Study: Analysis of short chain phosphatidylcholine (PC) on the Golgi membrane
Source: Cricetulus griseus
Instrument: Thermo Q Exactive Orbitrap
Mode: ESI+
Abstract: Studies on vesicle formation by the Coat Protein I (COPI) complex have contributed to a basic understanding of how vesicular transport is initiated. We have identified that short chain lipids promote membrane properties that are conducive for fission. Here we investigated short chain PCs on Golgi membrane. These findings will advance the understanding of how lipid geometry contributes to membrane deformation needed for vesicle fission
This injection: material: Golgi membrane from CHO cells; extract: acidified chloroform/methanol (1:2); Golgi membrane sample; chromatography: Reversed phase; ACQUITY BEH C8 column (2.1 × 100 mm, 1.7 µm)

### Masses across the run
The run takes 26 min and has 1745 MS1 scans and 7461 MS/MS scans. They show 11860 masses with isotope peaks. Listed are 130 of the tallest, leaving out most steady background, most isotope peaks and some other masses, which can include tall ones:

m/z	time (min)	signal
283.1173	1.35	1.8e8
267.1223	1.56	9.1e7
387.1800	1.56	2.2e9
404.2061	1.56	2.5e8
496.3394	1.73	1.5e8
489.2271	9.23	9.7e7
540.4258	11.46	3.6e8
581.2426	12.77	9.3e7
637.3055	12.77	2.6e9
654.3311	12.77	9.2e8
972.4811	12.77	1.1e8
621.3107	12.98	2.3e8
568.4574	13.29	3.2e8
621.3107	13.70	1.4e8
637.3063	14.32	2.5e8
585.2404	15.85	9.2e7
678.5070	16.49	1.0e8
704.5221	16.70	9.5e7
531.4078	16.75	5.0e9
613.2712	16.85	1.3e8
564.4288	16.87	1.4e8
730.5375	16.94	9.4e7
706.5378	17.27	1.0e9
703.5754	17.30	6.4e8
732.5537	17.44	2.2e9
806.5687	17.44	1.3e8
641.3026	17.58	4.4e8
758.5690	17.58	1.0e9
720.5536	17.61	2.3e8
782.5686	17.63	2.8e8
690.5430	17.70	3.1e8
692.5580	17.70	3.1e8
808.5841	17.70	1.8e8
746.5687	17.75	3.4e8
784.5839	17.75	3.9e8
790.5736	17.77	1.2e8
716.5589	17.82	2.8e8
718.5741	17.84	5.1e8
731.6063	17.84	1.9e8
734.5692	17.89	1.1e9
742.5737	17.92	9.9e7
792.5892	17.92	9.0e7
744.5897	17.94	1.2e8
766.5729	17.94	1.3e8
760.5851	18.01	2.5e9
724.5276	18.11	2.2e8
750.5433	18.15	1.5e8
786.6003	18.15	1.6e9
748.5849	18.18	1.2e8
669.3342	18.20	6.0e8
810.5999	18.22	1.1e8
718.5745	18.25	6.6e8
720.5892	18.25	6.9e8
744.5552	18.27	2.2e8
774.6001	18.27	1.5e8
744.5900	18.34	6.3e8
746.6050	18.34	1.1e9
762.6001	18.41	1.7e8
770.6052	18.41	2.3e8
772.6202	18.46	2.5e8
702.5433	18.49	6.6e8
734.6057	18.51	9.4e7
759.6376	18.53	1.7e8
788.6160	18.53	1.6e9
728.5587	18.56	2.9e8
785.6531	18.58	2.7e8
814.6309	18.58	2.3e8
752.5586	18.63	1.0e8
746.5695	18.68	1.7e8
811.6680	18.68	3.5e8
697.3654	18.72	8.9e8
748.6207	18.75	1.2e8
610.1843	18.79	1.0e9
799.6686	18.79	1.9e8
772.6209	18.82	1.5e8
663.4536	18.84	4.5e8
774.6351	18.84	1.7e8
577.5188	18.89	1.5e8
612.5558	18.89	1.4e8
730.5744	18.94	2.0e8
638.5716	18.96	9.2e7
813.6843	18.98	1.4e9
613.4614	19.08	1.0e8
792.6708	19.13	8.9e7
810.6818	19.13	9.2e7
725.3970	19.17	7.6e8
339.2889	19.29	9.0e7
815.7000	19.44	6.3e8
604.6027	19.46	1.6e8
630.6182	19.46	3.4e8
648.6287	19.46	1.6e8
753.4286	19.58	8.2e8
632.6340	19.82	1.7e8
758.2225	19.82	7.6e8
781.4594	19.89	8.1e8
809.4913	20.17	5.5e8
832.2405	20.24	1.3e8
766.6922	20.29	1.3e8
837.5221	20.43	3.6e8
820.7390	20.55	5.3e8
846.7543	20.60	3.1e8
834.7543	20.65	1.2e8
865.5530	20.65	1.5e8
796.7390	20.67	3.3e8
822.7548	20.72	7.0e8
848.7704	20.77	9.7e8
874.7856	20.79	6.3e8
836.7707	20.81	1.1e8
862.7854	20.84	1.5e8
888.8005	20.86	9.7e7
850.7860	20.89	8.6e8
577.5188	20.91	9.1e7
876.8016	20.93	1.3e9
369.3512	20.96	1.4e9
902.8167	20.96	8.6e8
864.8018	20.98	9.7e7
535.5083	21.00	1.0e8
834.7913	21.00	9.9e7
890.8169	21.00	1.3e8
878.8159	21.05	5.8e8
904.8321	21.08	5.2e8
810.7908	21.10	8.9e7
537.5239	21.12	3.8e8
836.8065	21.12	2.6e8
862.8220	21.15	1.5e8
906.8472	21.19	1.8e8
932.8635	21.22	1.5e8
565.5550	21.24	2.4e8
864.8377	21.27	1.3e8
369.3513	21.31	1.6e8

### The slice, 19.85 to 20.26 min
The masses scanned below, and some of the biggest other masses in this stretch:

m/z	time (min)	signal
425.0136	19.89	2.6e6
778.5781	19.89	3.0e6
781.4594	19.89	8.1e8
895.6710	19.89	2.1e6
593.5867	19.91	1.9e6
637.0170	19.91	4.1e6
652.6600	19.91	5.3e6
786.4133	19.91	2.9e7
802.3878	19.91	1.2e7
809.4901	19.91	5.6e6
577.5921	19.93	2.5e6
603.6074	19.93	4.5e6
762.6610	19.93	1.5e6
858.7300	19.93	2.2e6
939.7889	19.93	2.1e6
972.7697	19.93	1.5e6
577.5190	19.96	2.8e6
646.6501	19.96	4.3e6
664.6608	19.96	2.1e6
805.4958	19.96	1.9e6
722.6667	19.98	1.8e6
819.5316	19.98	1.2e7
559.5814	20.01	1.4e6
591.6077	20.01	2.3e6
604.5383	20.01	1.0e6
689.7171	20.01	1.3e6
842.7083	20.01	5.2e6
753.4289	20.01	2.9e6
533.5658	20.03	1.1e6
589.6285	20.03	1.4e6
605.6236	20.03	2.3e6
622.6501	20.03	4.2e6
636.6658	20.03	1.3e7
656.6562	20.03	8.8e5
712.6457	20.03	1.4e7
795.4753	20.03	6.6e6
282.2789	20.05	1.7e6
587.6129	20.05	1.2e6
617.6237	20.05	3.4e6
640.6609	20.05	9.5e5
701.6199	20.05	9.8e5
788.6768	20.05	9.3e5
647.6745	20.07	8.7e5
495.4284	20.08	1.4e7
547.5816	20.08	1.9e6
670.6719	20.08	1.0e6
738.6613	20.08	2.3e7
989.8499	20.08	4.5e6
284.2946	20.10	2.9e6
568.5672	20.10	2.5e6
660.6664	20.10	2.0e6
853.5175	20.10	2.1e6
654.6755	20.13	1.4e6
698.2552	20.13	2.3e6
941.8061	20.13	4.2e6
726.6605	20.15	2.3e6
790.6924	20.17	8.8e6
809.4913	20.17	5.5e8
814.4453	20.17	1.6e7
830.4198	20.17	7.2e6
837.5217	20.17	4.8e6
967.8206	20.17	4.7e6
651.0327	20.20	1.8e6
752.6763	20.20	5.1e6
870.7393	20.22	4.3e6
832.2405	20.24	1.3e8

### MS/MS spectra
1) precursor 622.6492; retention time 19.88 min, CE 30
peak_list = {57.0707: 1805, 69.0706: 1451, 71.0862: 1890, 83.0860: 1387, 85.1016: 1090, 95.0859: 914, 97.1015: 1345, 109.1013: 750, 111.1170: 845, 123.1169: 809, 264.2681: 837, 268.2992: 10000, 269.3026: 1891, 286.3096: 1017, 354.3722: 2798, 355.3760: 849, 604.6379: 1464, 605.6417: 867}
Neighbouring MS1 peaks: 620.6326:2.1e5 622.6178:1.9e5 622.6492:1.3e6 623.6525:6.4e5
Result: C41H84NO2+; most likely C41H83NO2 as [M+H]+. No structure assigned.

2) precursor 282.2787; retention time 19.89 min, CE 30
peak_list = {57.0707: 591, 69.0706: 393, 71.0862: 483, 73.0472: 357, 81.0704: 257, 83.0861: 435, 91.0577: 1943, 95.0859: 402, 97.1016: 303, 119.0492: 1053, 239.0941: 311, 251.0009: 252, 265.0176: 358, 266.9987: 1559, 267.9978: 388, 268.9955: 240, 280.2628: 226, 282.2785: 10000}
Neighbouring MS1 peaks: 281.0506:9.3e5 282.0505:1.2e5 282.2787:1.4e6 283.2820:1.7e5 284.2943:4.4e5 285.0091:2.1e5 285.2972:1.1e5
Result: Ion formula probably C18H36NO+.

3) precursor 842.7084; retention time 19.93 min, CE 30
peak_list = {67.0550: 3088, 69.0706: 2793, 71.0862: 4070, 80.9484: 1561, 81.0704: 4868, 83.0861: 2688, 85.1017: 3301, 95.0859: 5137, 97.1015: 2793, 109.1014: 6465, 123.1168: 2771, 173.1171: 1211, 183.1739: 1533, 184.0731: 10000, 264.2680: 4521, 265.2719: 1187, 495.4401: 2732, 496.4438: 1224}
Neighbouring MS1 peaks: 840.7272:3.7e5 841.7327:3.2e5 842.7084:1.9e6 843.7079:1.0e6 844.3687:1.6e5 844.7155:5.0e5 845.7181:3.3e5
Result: By mass alone: 109.1014 C8H13+, 97.1015 C7H13+, 95.0859 C7H11+, 85.1017 C6H13+, 83.0861 C6H11+, 81.0704 C6H9+, 71.0862 C5H11+, 69.0706 C5H9+, 67.0550 C5H7+.

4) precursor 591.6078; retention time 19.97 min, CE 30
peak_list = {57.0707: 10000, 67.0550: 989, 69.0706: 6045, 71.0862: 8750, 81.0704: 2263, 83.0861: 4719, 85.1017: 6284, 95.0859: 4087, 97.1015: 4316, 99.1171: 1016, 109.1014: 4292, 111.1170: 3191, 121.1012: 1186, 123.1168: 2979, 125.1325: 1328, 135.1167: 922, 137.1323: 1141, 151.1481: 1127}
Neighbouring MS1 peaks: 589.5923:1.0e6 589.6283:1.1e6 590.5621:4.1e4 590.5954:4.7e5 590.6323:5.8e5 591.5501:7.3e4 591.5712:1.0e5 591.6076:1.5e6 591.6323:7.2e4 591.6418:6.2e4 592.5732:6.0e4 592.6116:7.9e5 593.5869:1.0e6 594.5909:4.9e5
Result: By mass alone: 151.1481 C11H19+, 137.1323 C10H17+, 135.1167 C10H15+, 125.1325 C9H17+, 121.1012 C9H13+, 111.1170 C8H15+, 109.1014 C8H13+, 99.1171 C7H15+, 97.1015 C7H13+, 95.0859 C7H11+, 85.1017 C6H13+, 83.0861 C6H11+, 81.0704 C6H9+, 71.0862 C5H11+, 69.0706 C5H9+.

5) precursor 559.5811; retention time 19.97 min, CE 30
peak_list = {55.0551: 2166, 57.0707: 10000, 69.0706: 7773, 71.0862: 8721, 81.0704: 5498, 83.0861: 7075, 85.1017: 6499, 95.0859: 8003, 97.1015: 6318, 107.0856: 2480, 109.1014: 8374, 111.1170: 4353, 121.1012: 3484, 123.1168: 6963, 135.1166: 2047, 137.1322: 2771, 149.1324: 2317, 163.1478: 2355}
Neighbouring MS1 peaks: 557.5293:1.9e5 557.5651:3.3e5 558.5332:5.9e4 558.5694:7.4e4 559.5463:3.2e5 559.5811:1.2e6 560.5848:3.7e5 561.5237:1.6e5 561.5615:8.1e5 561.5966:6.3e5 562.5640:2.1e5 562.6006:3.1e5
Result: Ion formula probably C39H75O+.
Peak assignments: 55.0551: C4H7+; 57.0707: C4H9+; 69.0706: C5H9+; 71.0862: C5H11+; 81.0704: C6H9+; 83.0861: C6H11+; 85.1017: C6H13+; 95.0859: C7H11+; 97.1015: C7H13+; 107.0856: C8H11+; 109.1014: C8H13+; 111.1170: C8H15+; 121.1012: C9H13+; 135.1166: C10H15+; 137.1322: C10H17+; 149.1324: C11H17+; 163.1478: C12H19+

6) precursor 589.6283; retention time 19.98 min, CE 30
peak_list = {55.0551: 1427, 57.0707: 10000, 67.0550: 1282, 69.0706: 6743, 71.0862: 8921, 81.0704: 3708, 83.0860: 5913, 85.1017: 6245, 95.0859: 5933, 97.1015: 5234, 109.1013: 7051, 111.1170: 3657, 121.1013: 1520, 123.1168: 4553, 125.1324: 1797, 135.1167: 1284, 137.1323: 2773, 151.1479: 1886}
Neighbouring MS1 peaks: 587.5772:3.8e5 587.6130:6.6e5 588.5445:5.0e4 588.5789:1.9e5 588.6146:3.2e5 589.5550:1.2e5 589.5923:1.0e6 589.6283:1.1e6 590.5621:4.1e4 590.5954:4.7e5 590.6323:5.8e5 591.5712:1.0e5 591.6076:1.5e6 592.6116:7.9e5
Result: By mass alone: 151.1479 C11H19+, 137.1323 C10H17+, 135.1167 C10H15+, 125.1324 C9H17+, 121.1013 C9H13+, 111.1170 C8H15+, 109.1013 C8H13+, 97.1015 C7H13+, 95.0859 C7H11+, 85.1017 C6H13+, 83.0860 C6H11+, 81.0704 C6H9+, 71.0862 C5H11+, 69.0706 C5H9+, 67.0550 C5H7+. The spectrum may be mixed.

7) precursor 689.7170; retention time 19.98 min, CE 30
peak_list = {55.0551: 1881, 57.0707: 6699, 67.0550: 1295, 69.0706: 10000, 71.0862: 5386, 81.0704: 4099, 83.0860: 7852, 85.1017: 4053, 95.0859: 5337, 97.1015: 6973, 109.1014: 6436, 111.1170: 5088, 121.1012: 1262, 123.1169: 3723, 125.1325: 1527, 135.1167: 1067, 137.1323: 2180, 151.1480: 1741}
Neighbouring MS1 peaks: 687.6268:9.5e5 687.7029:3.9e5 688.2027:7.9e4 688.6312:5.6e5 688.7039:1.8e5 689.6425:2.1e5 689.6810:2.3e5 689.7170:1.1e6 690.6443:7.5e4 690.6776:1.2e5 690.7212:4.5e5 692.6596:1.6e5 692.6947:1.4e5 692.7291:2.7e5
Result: Ranked ion formulas (unconfirmed): C47H93O2+ 0.88. Top candidate: [M+H]+ of C47H92O2. Under C47H93O2+: fragment formulas: 151.1480 C11H19+, 137.1323 C10H17+, 135.1167 C10H15+, 125.1325 C9H17+, 121.1012 C9H13+, 111.1170 C8H15+, 109.1014 C8H13+, 97.1015 C7H13+, 95.0859 C7H11+, 85.1017 C6H13+, 83.0860 C6H11+, 81.0704 C6H9+, 71.0862 C5H11+, 69.0706 C5H9+, 67.0550 C5H7+, 57.0707 C4H9+, 55.0551 C4H7+.

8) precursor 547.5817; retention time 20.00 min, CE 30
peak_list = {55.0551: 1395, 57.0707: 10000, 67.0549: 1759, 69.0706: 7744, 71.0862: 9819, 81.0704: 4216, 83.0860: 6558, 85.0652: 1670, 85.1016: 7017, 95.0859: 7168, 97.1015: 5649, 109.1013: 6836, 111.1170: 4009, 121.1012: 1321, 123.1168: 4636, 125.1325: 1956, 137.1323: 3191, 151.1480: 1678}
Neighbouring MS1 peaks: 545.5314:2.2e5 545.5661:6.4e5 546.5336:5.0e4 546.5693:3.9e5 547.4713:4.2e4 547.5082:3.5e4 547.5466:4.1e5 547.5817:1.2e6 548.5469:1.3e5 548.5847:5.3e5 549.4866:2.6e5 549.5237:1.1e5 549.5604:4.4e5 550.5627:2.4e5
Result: Ion formula probably C38H75O+.
Peak assignments: 55.0551: C4H7+; 57.0707: C4H9+; 67.0549: C5H7+; 69.0706: C5H9+; 71.0862: C5H11+; 81.0704: C6H9+; 83.0860: C6H11+; 85.0652: C5H9O+; 85.1016: C6H13+; 95.0859: C7H11+; 97.1015: C7H13+; 109.1013: C8H13+; 111.1170: C8H15+; 121.1012: C9H13+; 125.1325: C9H17+; 137.1323: C10H17+; 151.1480: C11H19+

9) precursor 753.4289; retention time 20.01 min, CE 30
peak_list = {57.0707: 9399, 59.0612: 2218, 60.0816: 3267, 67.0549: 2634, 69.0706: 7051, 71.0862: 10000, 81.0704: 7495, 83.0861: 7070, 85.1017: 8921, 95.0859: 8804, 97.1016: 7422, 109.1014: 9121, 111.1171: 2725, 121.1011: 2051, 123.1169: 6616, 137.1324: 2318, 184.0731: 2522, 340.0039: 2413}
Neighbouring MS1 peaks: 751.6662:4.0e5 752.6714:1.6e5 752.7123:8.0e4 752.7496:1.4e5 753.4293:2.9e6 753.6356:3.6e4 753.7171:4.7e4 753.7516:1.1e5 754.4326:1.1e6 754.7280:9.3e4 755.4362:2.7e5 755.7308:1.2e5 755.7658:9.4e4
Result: By mass alone: 137.1324 C10H17+, 121.1011 C9H13+, 111.1171 C8H15+, 109.1014 C8H13+, 97.1016 C7H13+, 95.0859 C7H11+, 85.1017 C6H13+, 83.0861 C6H11+, 81.0704 C6H9+, 71.0862 C5H11+, 69.0706 C5H9+, 67.0549 C5H7+.

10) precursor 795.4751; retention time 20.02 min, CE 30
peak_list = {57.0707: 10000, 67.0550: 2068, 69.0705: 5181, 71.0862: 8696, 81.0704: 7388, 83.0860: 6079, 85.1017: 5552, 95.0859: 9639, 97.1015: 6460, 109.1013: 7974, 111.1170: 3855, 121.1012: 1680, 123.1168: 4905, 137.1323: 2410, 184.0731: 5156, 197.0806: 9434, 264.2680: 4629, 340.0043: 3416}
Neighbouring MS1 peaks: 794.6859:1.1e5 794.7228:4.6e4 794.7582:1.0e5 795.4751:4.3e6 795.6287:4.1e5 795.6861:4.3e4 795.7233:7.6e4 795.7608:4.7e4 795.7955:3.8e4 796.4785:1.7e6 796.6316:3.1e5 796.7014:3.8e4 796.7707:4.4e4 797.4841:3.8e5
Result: By mass alone: 137.1323 C10H17+, 121.1012 C9H13+, 111.1170 C8H15+, 109.1013 C8H13+, 97.1015 C7H13+, 95.0859 C7H11+, 85.1017 C6H13+, 83.0860 C6H11+, 81.0704 C6H9+, 71.0862 C5H11+, 69.0705 C5H9+, 67.0550 C5H7+.

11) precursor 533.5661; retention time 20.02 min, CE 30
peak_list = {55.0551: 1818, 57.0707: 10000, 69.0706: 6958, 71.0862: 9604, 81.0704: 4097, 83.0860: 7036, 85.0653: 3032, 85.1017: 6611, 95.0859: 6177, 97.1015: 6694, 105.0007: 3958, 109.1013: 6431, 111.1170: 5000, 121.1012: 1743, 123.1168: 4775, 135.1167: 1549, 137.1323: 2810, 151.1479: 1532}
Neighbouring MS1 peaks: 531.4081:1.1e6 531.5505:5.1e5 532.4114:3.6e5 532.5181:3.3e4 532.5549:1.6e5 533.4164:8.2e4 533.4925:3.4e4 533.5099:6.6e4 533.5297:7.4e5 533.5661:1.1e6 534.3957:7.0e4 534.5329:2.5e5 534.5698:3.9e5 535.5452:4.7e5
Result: By mass alone: 151.1479 C11H19+, 137.1323 C10H17+, 135.1167 C10H15+, 121.1012 C9H13+, 111.1170 C8H15+, 109.1013 C8H13+, 97.1015 C7H13+, 95.0859 C7H11+, 85.1017 C6H13+, 85.0653 C5H9O+, 83.0860 C6H11+, 81.0704 C6H9+, 71.0862 C5H11+, 69.0706 C5H9+.

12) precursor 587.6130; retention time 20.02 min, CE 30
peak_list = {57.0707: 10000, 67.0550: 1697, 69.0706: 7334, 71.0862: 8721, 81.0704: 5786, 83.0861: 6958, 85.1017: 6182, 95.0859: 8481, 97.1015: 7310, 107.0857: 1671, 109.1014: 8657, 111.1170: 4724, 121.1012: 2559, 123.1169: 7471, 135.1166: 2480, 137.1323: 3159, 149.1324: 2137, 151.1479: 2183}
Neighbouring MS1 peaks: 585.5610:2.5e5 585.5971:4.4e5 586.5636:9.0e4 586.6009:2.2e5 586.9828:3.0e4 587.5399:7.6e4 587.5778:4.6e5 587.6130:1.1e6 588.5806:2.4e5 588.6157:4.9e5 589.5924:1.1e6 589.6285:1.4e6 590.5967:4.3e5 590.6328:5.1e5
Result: Likely the lipid FA 41:1 (C41H80O2, [M+H-H2O]+).
Peak assignments: 57.0707: C4H9+; 67.0550: C5H7+; 69.0706: C5H9+; 71.0862: C5H11+; 81.0704: C6H9+; 83.0861: C6H11+; 85.1017: C6H13+; 95.0859: C7H11+; 97.1015: C7H13+; 107.0857: C8H11+; 109.1014: C8H13+; 111.1170: C8H15+; 121.1012: C9H13+; 135.1166: C10H15+; 137.1323: C10H17+; 149.1324: C11H17+; 151.1479: C11H19+

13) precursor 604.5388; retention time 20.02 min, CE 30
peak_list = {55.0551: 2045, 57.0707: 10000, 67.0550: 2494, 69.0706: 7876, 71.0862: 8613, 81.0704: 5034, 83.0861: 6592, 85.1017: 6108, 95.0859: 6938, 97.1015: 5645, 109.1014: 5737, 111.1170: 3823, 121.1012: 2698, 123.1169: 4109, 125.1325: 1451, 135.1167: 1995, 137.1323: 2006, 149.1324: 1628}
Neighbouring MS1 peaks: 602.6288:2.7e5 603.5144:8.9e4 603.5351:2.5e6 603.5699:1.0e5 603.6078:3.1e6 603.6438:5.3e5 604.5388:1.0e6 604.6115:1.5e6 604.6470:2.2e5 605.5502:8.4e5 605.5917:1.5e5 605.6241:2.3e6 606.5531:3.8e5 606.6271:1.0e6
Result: By mass alone: 149.1324 C11H17+, 137.1323 C10H17+, 135.1167 C10H15+, 125.1325 C9H17+, 121.1012 C9H13+, 111.1170 C8H15+, 109.1014 C8H13+, 97.1015 C7H13+, 95.0859 C7H11+, 85.1017 C6H13+, 83.0861 C6H11+, 81.0704 C6H9+, 71.0862 C5H11+, 69.0706 C5H9+, 67.0550 C5H7+. The spectrum may be mixed.

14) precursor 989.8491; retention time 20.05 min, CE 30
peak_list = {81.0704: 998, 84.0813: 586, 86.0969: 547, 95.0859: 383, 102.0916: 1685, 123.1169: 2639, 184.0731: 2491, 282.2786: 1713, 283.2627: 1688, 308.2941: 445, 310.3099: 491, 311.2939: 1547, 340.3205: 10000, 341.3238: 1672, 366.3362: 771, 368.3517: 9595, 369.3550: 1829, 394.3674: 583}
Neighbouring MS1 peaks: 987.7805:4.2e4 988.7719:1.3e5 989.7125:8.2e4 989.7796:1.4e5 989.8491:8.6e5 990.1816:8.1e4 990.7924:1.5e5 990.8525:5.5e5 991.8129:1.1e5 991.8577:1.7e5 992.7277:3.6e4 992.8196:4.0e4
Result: By mass alone: 102.0916 C5H12NO+, 86.0969 C5H12N+, 84.0813 C5H10N+, 81.0704 C6H9+.

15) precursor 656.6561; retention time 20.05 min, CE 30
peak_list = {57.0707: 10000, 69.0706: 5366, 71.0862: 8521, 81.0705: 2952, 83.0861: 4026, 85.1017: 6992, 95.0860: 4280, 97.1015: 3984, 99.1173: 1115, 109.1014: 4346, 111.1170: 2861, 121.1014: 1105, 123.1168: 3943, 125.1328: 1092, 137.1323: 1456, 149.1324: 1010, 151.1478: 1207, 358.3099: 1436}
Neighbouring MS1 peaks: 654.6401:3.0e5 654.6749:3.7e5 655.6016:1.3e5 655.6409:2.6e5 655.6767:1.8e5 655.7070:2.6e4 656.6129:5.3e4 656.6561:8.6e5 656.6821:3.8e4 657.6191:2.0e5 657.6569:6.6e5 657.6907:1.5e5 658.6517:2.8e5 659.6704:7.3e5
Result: By mass alone: 151.1478 C11H19+, 149.1324 C11H17+, 137.1323 C10H17+, 125.1328 C9H17+, 121.1014 C9H13+, 111.1170 C8H15+, 109.1014 C8H13+, 99.1173 C7H15+, 97.1015 C7H13+, 95.0860 C7H11+, 85.1017 C6H13+, 83.0861 C6H11+, 81.0705 C6H9+, 71.0862 C5H11+, 69.0706 C5H9+.

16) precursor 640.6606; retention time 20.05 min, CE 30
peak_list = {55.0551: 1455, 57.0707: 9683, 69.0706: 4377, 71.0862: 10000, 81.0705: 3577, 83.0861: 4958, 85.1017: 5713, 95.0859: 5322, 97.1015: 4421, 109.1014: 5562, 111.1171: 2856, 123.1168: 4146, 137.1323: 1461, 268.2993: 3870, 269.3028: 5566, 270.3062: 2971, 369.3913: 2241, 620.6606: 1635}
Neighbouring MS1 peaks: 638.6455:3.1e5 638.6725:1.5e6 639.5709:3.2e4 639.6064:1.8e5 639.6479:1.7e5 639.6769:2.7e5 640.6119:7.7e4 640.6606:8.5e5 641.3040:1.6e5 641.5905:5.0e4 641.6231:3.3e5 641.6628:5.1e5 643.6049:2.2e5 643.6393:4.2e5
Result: By mass alone: 137.1323 C10H17+, 111.1171 C8H15+, 109.1014 C8H13+, 97.1015 C7H13+, 95.0859 C7H11+, 85.1017 C6H13+, 83.0861 C6H11+, 81.0705 C6H9+, 71.0862 C5H11+, 69.0706 C5H9+.

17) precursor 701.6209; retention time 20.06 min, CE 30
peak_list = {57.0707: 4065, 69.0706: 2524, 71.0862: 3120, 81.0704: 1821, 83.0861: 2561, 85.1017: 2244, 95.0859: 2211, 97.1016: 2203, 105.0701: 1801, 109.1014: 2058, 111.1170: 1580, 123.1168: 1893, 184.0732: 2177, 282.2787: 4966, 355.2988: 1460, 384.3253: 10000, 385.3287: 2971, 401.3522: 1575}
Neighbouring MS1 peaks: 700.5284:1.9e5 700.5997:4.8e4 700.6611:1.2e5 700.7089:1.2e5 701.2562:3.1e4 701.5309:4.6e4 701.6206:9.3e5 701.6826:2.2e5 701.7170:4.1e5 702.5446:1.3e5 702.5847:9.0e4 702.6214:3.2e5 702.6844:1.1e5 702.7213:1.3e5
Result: By mass alone: 111.1170 C8H15+, 109.1014 C8H13+, 105.0701 C8H9+, 97.1016 C7H13+, 95.0859 C7H11+, 85.1017 C6H13+, 83.0861 C6H11+, 81.0704 C6H9+, 71.0862 C5H11+, 69.0706 C5H9+.

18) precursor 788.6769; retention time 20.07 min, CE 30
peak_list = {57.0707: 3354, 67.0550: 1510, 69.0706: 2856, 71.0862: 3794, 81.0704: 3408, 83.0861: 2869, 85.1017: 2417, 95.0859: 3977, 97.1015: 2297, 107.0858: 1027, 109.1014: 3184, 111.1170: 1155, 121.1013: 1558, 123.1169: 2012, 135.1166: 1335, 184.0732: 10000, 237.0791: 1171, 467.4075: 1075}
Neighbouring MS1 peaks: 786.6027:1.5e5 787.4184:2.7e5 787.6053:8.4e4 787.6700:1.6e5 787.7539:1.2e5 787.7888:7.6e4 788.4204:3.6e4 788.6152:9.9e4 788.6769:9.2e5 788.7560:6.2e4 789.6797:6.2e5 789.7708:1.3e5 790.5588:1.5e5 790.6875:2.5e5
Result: By mass alone: 135.1166 C10H15+, 121.1013 C9H13+, 111.1170 C8H15+, 109.1014 C8H13+, 107.0858 C8H11+, 97.1015 C7H13+, 95.0859 C7H11+, 85.1017 C6H13+, 83.0861 C6H11+, 81.0704 C6H9+, 71.0862 C5H11+, 69.0706 C5H9+.

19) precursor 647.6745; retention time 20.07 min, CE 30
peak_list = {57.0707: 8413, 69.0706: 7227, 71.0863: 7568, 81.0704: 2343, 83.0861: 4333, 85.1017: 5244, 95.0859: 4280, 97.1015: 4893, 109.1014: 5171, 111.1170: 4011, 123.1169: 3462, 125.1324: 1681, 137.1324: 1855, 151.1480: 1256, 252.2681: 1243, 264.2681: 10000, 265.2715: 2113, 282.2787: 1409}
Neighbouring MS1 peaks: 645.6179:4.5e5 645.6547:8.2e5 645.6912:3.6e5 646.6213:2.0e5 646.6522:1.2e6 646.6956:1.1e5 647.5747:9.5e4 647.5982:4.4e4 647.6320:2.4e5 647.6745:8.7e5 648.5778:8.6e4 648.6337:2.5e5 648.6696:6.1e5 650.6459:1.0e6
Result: By mass alone: 151.1480 C11H19+, 137.1324 C10H17+, 125.1324 C9H17+, 111.1170 C8H15+, 109.1014 C8H13+, 97.1015 C7H13+, 95.0859 C7H11+, 85.1017 C6H13+, 83.0861 C6H11+, 81.0704 C6H9+, 71.0863 C5H11+, 69.0706 C5H9+.

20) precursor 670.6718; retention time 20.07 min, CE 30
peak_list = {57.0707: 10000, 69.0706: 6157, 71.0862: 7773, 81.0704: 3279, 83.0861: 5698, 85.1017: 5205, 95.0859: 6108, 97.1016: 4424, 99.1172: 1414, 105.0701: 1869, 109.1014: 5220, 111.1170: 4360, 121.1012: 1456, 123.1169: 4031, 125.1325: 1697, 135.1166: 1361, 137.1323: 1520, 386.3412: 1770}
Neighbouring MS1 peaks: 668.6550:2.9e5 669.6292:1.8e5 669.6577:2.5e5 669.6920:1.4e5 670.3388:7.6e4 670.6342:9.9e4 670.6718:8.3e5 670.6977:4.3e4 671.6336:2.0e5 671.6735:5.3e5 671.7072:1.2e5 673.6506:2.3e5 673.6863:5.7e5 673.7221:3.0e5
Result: By mass alone: 137.1323 C10H17+, 135.1166 C10H15+, 125.1325 C9H17+, 121.1012 C9H13+, 111.1170 C8H15+, 109.1014 C8H13+, 105.0701 C8H9+, 99.1172 C7H15+, 97.1016 C7H13+, 95.0859 C7H11+, 85.1017 C6H13+, 83.0861 C6H11+, 81.0704 C6H9+, 71.0862 C5H11+, 69.0706 C5H9+.

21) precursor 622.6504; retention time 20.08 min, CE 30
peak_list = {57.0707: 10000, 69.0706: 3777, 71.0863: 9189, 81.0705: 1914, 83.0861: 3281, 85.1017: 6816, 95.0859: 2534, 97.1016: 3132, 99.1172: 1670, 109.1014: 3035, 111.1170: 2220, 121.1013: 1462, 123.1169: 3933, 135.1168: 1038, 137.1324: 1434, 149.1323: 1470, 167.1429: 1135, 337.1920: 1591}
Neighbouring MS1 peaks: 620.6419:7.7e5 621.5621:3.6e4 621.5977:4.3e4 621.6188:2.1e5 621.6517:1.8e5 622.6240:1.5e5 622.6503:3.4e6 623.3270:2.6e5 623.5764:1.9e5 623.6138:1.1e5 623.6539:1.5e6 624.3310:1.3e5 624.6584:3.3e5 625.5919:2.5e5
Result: Comes out with scan 12, and the two masses fit one molecule, C41H80O2, as [M+H-H2O]+ there and [M+NH4]+ here. The ion is then C41H84NO2+.
Peak assignments: 57.0707: C4H9+; 69.0706: C5H9+; 71.0863: C5H11+; 81.0705: C6H9+; 83.0861: C6H11+; 85.1017: C6H13+; 95.0859: C7H11+; 97.1016: C7H13+; 99.1172: C7H15+; 109.1014: C8H13+; 111.1170: C8H15+; 121.1013: C9H13+; 135.1168: C10H15+; 137.1324: C10H17+; 149.1323: C11H17+; 167.1429: C11H19O+

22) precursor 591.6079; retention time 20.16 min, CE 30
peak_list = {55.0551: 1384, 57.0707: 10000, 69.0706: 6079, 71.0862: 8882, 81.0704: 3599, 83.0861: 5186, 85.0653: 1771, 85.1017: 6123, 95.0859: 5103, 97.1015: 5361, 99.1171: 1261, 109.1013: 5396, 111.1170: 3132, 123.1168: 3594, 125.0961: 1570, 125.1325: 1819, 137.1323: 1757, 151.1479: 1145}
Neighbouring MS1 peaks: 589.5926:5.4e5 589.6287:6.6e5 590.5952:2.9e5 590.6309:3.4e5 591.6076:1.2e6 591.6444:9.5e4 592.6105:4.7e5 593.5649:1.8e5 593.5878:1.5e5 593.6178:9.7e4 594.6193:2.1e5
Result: By mass alone: 151.1479 C11H19+, 137.1323 C10H17+, 125.1325 C9H17+, 125.0961 C8H13O+, 111.1170 C8H15+, 109.1013 C8H13+, 99.1171 C7H15+, 97.1015 C7H13+, 95.0859 C7H11+, 85.1017 C6H13+, 85.0653 C5H9O+, 83.0861 C6H11+, 81.0704 C6H9+, 71.0862 C5H11+, 69.0706 C5H9+.

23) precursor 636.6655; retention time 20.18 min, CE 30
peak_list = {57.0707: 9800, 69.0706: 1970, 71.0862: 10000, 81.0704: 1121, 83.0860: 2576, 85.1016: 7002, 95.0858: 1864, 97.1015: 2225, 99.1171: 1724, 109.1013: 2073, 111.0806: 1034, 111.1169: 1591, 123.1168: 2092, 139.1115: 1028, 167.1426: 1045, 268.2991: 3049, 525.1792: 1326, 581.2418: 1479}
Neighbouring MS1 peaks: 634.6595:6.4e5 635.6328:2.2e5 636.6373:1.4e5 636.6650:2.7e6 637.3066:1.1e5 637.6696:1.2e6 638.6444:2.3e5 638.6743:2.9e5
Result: The ion is C42H86NO2+. This scan alone may not settle the call.
Peak assignments: 57.0707: C4H9+; 69.0706: C5H9+; 71.0862: C5H11+; 81.0704: C6H9+; 83.0860: C6H11+; 85.1016: C6H13+; 95.0858: C7H11+; 97.1015: C7H13+; 99.1171: C7H15+; 109.1013: C8H13+; 111.0806: C7H11O+; 111.1169: C8H15+; 139.1115: C9H15O+; 167.1426: C11H19O+

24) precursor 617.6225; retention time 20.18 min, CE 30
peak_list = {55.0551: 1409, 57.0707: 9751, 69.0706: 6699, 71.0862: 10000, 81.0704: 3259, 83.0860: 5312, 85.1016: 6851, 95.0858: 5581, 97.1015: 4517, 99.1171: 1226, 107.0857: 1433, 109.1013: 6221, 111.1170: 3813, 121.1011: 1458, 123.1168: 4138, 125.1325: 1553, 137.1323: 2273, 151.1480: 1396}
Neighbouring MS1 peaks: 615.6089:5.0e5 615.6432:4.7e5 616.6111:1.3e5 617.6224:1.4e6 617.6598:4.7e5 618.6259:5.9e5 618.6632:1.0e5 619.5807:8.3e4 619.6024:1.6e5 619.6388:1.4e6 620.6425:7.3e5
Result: By mass alone: 151.1480 C11H19+, 137.1323 C10H17+, 125.1325 C9H17+, 121.1011 C9H13+, 111.1170 C8H15+, 109.1013 C8H13+, 107.0857 C8H11+, 99.1171 C7H15+, 97.1015 C7H13+, 95.0858 C7H11+, 85.1016 C6H13+, 83.0860 C6H11+, 81.0704 C6H9+, 71.0862 C5H11+, 69.0706 C5H9+.

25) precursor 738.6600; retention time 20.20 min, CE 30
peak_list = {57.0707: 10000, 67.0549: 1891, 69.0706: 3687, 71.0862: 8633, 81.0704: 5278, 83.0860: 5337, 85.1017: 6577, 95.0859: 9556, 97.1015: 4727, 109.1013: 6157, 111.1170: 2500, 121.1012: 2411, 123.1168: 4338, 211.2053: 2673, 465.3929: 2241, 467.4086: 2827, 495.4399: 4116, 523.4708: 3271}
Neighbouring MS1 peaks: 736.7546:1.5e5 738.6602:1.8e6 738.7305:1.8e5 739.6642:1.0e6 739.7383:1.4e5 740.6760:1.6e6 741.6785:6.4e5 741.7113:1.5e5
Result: [M+NH4]+ of TG 42:1, C45H84O6 (rule-based lipid annotation).
Peak assignments: 57.0707: C4H9+; 67.0549: C5H7+; 69.0706: C5H9+; 71.0862: C5H11+; 81.0704: C6H9+; 83.0860: C6H11+; 85.1017: C6H13+; 95.0859: C7H11+; 97.1015: C7H13+; 109.1013: C8H13+; 111.1170: C8H15+; 121.1012: C9H13+; 211.2053: C14H27O+; 495.4399: C31H59O4+

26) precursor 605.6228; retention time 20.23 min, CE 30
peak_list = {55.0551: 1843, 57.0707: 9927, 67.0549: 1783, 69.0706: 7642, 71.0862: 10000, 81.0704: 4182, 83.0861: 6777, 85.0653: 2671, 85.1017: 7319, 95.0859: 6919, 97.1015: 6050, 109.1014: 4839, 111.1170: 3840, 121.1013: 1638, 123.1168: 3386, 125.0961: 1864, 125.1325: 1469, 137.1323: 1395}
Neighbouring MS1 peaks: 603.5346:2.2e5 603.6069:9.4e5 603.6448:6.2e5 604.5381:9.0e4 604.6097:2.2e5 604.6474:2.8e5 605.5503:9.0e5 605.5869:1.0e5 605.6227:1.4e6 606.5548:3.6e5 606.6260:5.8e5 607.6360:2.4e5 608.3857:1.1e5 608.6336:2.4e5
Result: This mass peaks at the same time as that of scan 12, and the two masses fit one molecule, C41H80O2, as [M+H-H2O]+ there and [M+H]+ here. From this scan alone: By mass alone: 137.1323 C10H17+, 125.1325 C9H17+, 125.0961 C8H13O+, 121.1013 C9H13+, 111.1170 C8H15+, 109.1014 C8H13+, 97.1015 C7H13+, 95.0859 C7H11+, 85.1017 C6H13+, 85.0653 C5H9O+, 83.0861 C6H11+, 81.0704 C6H9+, 71.0862 C5H11+, 69.0706 C5H9+, 67.0549 C5H7+.

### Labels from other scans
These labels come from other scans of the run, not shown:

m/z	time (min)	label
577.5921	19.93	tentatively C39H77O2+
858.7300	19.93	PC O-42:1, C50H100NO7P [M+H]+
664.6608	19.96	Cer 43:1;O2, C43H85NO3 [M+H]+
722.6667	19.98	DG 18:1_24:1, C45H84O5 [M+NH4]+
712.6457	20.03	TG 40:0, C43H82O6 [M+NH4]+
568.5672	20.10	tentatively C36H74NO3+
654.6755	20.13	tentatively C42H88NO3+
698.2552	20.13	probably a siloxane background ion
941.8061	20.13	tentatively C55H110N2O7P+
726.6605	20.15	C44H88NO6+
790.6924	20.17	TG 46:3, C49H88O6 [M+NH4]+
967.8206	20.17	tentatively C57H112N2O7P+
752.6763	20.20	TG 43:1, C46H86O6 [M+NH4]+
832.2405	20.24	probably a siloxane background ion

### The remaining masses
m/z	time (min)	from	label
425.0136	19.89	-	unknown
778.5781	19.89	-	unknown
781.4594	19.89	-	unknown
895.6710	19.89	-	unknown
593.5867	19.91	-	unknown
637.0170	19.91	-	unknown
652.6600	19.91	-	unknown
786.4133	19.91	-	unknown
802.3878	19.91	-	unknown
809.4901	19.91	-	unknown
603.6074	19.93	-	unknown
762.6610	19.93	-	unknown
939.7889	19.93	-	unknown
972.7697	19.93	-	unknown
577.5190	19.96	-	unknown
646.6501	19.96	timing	probably [M+H-H2O]+ of the molecule that gives 664.6608 (Cer 43:1;O2)
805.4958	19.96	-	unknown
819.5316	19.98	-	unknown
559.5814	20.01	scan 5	tentatively C39H75O+
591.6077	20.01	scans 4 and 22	unknown
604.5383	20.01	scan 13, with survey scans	probably an isotope peak of 603.5349
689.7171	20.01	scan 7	unknown
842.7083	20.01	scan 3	unknown
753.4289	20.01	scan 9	unknown
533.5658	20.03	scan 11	unknown
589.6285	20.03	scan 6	unknown
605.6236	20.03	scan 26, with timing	probably [M+H]+ of the molecule that gives 587.6129 (likely FA 41:1)
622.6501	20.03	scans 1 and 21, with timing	probably [M+NH4]+ of the molecule that gives 587.6129 (likely FA 41:1)
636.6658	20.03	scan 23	probably C42H86NO2+
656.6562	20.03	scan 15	unknown
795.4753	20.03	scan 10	unknown
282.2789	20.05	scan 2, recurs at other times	tentatively C18H36NO+ (perhaps background, or a peak's tail)
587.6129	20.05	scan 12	likely FA 41:1, C41H80O2 [M+H-H2O]+
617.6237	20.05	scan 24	unknown
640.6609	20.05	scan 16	unknown
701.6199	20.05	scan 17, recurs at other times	unknown (perhaps background, or a peak's tail)
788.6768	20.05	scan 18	unknown
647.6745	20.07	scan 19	unknown
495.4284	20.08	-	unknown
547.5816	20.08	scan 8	tentatively C38H75O+
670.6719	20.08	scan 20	unknown
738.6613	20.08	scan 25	TG 42:1, C45H84O6 [M+NH4]+
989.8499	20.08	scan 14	unknown
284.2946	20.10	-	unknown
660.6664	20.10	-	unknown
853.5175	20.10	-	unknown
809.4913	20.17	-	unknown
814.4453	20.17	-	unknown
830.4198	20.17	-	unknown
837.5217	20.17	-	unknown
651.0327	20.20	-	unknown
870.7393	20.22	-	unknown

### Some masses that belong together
- At 19.96 min, 2 masses probably come from one molecule, Cer 43:1;O2 (C43H85NO3): 664.6608 [M+H]+ and 646.6501 [M+H-H2O]+.
- At 20.05 min, 3 masses probably come from one molecule, likely FA 41:1 (C41H80O2): 587.6129 [M+H-H2O]+, 605.6236 [M+H]+ and 622.6501 [M+NH4]+.